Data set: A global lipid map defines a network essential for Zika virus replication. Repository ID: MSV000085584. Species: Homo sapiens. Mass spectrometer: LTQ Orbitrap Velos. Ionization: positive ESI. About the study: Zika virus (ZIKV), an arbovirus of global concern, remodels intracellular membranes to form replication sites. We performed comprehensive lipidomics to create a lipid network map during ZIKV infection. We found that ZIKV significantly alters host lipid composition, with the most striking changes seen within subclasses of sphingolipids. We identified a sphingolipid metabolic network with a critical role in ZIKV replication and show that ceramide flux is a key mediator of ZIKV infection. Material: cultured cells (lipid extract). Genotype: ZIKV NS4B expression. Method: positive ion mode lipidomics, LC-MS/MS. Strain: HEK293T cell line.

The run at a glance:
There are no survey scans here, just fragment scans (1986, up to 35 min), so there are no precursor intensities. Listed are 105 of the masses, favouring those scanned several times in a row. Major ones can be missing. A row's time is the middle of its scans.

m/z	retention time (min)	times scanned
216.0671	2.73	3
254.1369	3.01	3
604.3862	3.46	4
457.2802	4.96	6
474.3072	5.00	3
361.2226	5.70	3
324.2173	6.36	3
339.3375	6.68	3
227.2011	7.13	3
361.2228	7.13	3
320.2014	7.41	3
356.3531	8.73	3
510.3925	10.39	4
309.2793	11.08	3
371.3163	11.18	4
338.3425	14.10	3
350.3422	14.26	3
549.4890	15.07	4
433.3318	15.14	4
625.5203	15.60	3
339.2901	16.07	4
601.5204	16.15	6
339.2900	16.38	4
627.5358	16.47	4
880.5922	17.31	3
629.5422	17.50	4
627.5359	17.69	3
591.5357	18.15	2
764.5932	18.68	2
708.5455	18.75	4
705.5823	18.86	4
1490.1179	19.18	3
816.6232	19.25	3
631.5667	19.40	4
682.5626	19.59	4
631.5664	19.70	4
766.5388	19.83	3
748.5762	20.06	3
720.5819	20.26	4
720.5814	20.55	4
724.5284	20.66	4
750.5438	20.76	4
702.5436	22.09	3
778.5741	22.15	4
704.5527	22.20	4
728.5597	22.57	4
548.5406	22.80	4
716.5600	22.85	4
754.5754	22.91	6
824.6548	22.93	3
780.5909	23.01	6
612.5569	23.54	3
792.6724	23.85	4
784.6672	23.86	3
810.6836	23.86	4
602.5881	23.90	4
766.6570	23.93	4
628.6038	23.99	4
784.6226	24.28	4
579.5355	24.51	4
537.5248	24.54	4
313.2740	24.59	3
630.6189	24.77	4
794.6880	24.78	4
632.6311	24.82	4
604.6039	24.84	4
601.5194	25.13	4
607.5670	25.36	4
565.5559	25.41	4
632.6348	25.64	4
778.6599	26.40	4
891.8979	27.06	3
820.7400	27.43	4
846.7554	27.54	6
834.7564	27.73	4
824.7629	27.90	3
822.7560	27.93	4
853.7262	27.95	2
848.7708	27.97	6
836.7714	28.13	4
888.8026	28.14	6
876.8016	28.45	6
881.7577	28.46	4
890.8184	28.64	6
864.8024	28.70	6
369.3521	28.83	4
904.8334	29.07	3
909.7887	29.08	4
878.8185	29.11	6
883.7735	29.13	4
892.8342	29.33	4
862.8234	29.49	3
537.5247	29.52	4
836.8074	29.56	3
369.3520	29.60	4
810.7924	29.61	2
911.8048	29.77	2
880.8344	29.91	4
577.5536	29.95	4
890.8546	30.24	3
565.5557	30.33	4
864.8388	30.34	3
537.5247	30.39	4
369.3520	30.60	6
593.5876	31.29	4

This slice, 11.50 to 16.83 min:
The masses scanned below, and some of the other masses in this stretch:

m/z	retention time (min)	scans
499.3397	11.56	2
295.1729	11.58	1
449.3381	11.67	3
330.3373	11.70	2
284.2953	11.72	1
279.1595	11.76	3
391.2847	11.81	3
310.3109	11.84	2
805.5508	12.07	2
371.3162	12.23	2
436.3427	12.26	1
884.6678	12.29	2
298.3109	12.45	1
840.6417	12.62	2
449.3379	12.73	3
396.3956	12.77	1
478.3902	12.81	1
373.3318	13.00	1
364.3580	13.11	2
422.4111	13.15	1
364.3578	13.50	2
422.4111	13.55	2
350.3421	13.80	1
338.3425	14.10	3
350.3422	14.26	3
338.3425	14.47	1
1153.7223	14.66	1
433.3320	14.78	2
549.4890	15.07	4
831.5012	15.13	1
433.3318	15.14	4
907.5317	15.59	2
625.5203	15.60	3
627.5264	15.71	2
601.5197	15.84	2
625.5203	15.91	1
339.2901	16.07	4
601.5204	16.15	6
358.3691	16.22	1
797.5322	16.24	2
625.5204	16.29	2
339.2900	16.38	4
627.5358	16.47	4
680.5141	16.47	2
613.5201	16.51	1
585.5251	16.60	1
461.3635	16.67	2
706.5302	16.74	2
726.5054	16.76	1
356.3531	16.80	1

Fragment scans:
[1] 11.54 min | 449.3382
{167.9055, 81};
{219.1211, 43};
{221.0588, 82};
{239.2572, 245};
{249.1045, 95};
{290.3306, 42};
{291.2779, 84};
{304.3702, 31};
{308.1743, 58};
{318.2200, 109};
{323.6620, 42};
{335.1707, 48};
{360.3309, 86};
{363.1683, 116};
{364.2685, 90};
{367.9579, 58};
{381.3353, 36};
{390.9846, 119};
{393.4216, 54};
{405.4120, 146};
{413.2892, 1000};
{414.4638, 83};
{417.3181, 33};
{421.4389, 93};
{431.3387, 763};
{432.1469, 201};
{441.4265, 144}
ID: Ion formula probably C26H45N2O4+. This scan alone may not settle the call. Much of the strong signal is not assigned to this ion.

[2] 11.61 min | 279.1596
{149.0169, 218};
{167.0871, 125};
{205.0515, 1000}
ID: The ion is C16H23O4+. This scan alone may not settle the call. Much of the strong signal is not assigned to this ion.

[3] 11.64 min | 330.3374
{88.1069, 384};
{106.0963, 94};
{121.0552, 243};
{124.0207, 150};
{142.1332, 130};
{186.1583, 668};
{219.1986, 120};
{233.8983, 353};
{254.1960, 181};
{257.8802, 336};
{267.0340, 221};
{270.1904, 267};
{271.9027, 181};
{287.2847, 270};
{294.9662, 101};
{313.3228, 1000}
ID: Ion formula probably C20H44NO2+.

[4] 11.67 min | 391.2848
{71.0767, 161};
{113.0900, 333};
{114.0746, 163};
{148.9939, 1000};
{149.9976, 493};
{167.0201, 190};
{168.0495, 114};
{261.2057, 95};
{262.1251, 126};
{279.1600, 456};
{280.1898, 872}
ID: Ion formula probably C24H39O4+. Much of the strong signal is not assigned to this ion.

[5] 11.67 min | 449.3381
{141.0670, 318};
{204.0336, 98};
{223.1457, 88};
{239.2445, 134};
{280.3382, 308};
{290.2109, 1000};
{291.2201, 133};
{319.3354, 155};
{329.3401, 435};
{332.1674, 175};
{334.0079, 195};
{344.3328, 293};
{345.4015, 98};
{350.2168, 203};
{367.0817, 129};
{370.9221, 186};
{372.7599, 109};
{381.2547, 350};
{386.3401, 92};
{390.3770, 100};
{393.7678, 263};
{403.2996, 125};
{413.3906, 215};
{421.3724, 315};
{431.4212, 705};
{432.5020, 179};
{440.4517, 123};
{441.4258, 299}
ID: Peaks explained: 344.3328 C24H42N+, 223.1457 C12H19N2O2+, 141.0670 C6H9N2O2+. Ion formula probably C26H45N2O4+. Much of the strong signal is not assigned to this ion.

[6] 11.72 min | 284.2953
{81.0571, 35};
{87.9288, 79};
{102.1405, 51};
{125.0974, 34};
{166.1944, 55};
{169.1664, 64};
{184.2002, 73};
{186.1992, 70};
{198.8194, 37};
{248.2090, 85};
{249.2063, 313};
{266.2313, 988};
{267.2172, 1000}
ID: Ion formula probably C18H38NO+. Much of the strong signal is not assigned to this ion.

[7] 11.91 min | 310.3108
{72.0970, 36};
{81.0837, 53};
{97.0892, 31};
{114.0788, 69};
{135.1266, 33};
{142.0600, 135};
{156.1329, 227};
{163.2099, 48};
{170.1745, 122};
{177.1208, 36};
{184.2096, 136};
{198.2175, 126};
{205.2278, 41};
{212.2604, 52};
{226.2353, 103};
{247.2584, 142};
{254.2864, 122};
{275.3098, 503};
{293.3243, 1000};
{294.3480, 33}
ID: Ion formula probably C20H40NO+. This scan alone may not settle the call. Much of the strong signal is not assigned to this ion.

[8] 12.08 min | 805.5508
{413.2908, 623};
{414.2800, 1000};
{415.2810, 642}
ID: Ion formula probably C45H78N2O8P+.

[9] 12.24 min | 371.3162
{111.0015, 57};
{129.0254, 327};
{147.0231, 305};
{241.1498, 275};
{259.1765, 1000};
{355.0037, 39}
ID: The ion is C22H43O4+. This scan alone may not settle the call. Much of the strong signal is not assigned to this ion.

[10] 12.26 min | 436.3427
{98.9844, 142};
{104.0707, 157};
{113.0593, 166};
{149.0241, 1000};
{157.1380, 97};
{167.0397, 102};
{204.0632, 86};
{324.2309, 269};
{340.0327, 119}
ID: Ion formula probably C26H46NO4+. (p = 0.86).
Chance of each structure for C26H42O4 [M+NH4]+: Dinonyl phthalate, CCCCCCCCCOC(=O)c1ccccc1C(=O)OCCCCCCCCC: 0.16; 2-octadecoxycarbonylbenzoic acid, CCCCCCCCCCCCCCCCCCOC(=O)c1ccccc1C(=O)O: 0.07; bis(2-ethylheptyl) benzene-1,2-dicarboxylate, CCCCCC(CC)COC(=O)c1ccccc1C(=O)OCC(CC)CCCCC: 0.06; Octyl decyl phthalate, CCCCCCCCCCOC(=O)c1ccccc1C(=O)OCCCCCCCC: 0.06; 2-(16-methylheptadecan-7-yloxycarbonyl)benzoic acid, CCCCCCC(CCCCCCCCC(C)C)OC(=O)c1ccccc1C(=O)O: 0.04; other: 0.61

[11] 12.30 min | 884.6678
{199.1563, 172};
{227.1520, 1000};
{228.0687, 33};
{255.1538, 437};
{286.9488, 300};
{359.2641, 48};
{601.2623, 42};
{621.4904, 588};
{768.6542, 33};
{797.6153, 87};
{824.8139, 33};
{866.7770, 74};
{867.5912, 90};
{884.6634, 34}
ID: The ion is C46H94NO14+. This scan alone may not settle the call.

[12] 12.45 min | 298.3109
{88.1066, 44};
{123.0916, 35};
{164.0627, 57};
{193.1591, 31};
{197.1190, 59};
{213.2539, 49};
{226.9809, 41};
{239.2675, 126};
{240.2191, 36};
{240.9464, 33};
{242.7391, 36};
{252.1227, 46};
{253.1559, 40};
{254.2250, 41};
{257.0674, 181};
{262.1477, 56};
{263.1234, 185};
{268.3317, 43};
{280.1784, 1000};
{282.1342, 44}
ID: Ion formula probably C19H40NO+. Much of the strong signal is not assigned to this ion.

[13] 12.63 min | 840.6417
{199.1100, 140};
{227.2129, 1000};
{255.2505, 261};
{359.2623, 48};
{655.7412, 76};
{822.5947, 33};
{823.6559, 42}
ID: The ion is C44H90NO13+. This scan alone may not settle the call. Much of the strong signal is not assigned to this ion.

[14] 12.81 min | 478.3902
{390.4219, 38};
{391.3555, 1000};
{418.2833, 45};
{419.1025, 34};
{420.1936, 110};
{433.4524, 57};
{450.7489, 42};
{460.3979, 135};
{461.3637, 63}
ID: Ion formula probably C29H52NO4+. This scan alone may not settle the call.

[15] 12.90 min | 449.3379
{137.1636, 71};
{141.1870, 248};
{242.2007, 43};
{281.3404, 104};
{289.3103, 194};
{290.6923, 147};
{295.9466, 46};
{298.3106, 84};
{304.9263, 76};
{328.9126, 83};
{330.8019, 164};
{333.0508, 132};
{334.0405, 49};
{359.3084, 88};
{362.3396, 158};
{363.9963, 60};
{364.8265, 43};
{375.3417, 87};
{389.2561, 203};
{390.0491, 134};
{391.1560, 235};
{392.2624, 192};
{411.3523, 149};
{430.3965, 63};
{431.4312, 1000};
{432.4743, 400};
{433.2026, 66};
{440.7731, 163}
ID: Ion formula probably C26H45N2O4+. This scan alone may not settle the call. Much of the strong signal is not assigned to this ion.

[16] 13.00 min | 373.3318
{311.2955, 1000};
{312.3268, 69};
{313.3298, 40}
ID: [M+H]+ of C22H44O4; a weak lead is 2-(2-hydroxyethoxy)ethyl octadecanoate, CCCCCCCCCCCCCCCCCC(=O)OCCOCCO or something close to it. (p = 0.62) Class: Fatty Acyls.

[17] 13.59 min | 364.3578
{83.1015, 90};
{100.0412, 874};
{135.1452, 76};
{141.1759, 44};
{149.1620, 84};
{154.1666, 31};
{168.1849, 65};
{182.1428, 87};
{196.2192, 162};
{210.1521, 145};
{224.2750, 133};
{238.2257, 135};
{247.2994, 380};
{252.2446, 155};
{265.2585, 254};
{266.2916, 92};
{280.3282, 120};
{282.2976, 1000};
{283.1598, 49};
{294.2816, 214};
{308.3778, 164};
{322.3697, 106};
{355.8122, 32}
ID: Ion formula probably C24H46NO+. This scan alone may not settle the call. Much of the strong signal is not assigned to this ion.

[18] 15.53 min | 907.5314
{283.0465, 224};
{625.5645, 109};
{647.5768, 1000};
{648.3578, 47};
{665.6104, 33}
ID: Ion C47H81NaO13P+, likely [M+Na]+ of C47H81O13P; structure open. (p = 0.90) Class: Glycerophospholipids. This scan alone may not settle the call.

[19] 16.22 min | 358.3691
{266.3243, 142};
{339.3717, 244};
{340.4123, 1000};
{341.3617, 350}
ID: Ion formula probably C22H48NO2+.

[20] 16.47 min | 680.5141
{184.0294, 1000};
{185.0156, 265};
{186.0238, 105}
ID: Formula candidates: C36H76NO6P2+ 0.67. The first would be C36H75NO6P2 as [M+H]+. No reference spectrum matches.

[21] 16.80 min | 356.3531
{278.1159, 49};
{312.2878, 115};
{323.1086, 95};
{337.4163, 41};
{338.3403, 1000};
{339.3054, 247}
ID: Ion formula probably C22H46NO2+.

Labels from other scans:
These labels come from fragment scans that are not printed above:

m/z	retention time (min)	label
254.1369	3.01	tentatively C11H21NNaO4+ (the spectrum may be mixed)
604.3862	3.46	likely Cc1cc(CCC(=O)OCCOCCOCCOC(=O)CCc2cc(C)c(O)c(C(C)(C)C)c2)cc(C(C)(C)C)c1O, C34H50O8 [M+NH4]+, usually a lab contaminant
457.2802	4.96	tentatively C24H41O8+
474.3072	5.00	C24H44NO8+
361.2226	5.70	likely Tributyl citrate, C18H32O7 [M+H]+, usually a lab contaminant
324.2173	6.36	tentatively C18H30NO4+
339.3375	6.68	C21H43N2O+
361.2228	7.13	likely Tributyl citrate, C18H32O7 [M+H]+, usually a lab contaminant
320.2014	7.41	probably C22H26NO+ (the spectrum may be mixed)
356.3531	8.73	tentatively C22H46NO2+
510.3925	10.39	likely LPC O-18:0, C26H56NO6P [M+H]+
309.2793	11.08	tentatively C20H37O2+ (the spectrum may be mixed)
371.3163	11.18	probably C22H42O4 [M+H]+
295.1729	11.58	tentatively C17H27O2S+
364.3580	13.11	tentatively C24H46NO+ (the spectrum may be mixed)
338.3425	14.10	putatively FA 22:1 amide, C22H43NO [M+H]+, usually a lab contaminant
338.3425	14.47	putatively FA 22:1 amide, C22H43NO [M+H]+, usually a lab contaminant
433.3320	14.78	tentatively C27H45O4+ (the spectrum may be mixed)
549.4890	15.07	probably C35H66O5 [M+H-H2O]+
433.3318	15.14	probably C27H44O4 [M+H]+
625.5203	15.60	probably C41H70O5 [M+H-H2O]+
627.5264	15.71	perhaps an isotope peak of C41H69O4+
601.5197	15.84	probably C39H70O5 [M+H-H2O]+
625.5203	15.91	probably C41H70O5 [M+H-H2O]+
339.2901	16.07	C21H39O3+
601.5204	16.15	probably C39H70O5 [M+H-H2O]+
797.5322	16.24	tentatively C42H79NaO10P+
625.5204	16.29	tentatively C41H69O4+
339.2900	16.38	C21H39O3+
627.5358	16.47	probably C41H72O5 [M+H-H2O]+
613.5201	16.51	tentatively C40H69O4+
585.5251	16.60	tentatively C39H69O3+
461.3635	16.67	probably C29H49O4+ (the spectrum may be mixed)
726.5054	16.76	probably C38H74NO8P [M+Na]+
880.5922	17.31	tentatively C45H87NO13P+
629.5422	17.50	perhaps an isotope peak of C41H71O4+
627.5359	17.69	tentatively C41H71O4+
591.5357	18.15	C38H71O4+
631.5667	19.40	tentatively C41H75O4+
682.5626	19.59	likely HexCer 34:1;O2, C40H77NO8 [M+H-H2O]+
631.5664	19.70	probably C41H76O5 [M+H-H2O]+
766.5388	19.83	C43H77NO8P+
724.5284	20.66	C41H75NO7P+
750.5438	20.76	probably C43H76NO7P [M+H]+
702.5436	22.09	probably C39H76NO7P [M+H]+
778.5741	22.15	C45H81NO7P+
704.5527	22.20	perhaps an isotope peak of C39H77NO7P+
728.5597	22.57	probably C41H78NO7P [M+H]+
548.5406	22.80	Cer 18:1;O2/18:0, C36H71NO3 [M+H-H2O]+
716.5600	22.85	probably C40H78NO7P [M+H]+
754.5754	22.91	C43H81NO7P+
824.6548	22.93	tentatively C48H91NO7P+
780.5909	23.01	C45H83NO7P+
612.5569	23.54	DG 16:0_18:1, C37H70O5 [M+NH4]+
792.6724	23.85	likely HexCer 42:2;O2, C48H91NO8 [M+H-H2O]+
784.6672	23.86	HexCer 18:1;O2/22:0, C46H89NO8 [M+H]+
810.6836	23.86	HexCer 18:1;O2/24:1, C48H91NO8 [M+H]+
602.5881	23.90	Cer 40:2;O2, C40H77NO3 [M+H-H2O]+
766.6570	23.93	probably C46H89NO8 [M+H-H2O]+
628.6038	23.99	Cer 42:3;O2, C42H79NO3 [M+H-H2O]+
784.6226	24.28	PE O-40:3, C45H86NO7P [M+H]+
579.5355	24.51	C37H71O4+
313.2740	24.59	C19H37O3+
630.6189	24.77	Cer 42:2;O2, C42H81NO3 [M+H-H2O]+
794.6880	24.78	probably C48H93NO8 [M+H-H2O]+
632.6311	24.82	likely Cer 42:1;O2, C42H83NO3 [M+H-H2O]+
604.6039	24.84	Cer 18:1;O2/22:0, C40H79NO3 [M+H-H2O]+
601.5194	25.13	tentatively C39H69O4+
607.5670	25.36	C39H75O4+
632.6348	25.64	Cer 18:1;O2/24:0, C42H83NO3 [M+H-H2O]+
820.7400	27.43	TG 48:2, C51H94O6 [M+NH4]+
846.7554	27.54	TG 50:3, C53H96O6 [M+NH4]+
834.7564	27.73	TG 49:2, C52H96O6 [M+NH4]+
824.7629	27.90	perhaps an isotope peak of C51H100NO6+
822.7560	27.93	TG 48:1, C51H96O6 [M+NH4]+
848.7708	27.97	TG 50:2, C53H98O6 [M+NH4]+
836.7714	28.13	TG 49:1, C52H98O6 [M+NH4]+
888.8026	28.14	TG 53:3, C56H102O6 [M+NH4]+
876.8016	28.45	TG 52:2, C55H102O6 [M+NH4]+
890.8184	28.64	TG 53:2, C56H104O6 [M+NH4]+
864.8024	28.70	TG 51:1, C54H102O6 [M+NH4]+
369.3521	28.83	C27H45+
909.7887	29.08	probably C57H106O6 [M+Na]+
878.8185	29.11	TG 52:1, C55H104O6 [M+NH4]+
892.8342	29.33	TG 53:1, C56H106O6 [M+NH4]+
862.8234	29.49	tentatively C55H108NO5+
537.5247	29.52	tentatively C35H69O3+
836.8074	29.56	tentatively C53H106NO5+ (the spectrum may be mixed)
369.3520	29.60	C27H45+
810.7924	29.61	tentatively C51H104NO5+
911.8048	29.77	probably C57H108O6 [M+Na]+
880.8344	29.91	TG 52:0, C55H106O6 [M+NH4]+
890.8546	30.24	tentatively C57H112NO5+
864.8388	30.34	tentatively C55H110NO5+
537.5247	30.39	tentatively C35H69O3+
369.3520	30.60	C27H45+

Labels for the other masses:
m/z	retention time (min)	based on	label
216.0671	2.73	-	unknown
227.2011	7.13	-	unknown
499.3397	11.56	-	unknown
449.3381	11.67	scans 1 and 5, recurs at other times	tentatively C26H45N2O4+ (the spectrum may be mixed) (perhaps background, or a peak's tail)
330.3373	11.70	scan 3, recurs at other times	tentatively C20H44NO2+ (perhaps background, or a peak's tail)
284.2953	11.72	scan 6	tentatively C18H38NO+ (the spectrum may be mixed)
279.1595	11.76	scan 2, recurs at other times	probably C16H23O4+ (the spectrum may be mixed) (perhaps background, or a peak's tail)
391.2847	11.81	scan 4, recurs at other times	tentatively C24H39O4+ (the spectrum may be mixed) (perhaps background, or a peak's tail)
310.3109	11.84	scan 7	tentatively C20H40NO+ (the spectrum may be mixed)
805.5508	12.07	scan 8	tentatively C45H78N2O8P+
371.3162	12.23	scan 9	probably C22H43O4+ (the spectrum may be mixed)
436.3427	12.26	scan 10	tentatively C26H46NO4+
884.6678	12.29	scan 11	probably C46H94NO14+
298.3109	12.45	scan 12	tentatively C19H40NO+ (the spectrum may be mixed)
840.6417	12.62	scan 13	probably C44H90NO13+ (the spectrum may be mixed)
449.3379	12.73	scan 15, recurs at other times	tentatively C26H45N2O4+ (the spectrum may be mixed) (perhaps background, or a peak's tail)
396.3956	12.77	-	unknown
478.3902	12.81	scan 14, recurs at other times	tentatively C29H52NO4+ (perhaps background, or a peak's tail)
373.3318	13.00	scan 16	tentatively 2-(2-hydroxyethoxy)ethyl octadecanoate or an isomer, C22H44O4 [M+H]+, usually a lab contaminant
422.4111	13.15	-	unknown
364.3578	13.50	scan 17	tentatively C24H46NO+ (the spectrum may be mixed)
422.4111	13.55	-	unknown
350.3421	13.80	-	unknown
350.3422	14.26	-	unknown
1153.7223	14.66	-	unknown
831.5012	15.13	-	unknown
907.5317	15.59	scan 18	probably C47H81O13P [M+Na]+
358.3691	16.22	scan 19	tentatively C22H48NO2+
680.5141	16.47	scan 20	unknown
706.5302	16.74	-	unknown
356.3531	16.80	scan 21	tentatively C22H46NO2+
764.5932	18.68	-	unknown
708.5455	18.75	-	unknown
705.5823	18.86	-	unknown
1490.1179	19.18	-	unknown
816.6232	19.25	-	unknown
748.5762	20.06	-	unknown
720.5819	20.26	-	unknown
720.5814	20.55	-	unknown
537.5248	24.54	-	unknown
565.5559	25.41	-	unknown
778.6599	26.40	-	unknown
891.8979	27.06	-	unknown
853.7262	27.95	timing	probably [M+Na]+ of the molecule that gives 848.7708 (TG 50:2)
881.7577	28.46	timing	probably [M+Na]+ of the molecule that gives 876.8016 (TG 52:2)
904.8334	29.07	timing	probably [M+NH4]+ of the molecule that gives 909.7887 (C57H106O6)
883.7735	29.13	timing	probably [M+Na]+ of the molecule that gives 878.8185 (TG 52:1)
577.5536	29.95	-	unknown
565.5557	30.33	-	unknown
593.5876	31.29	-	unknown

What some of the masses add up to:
- At 27.97 min, 2 masses probably come from one molecule, TG 50:2 (C53H98O6): 848.7708 [M+NH4]+ and 853.7262 [M+Na]+.
- At 28.45 min, 2 masses probably come from one molecule, TG 52:2 (C55H102O6): 876.8016 [M+NH4]+ and 881.7577 [M+Na]+.
- At 29.08 min, 2 masses probably come from one molecule, C57H106O6: 909.7887 [M+Na]+ and 904.8334 [M+NH4]+.
- At 29.11 min, 2 masses probably come from one molecule, TG 52:1 (C55H104O6): 878.8185 [M+NH4]+ and 883.7735 [M+Na]+.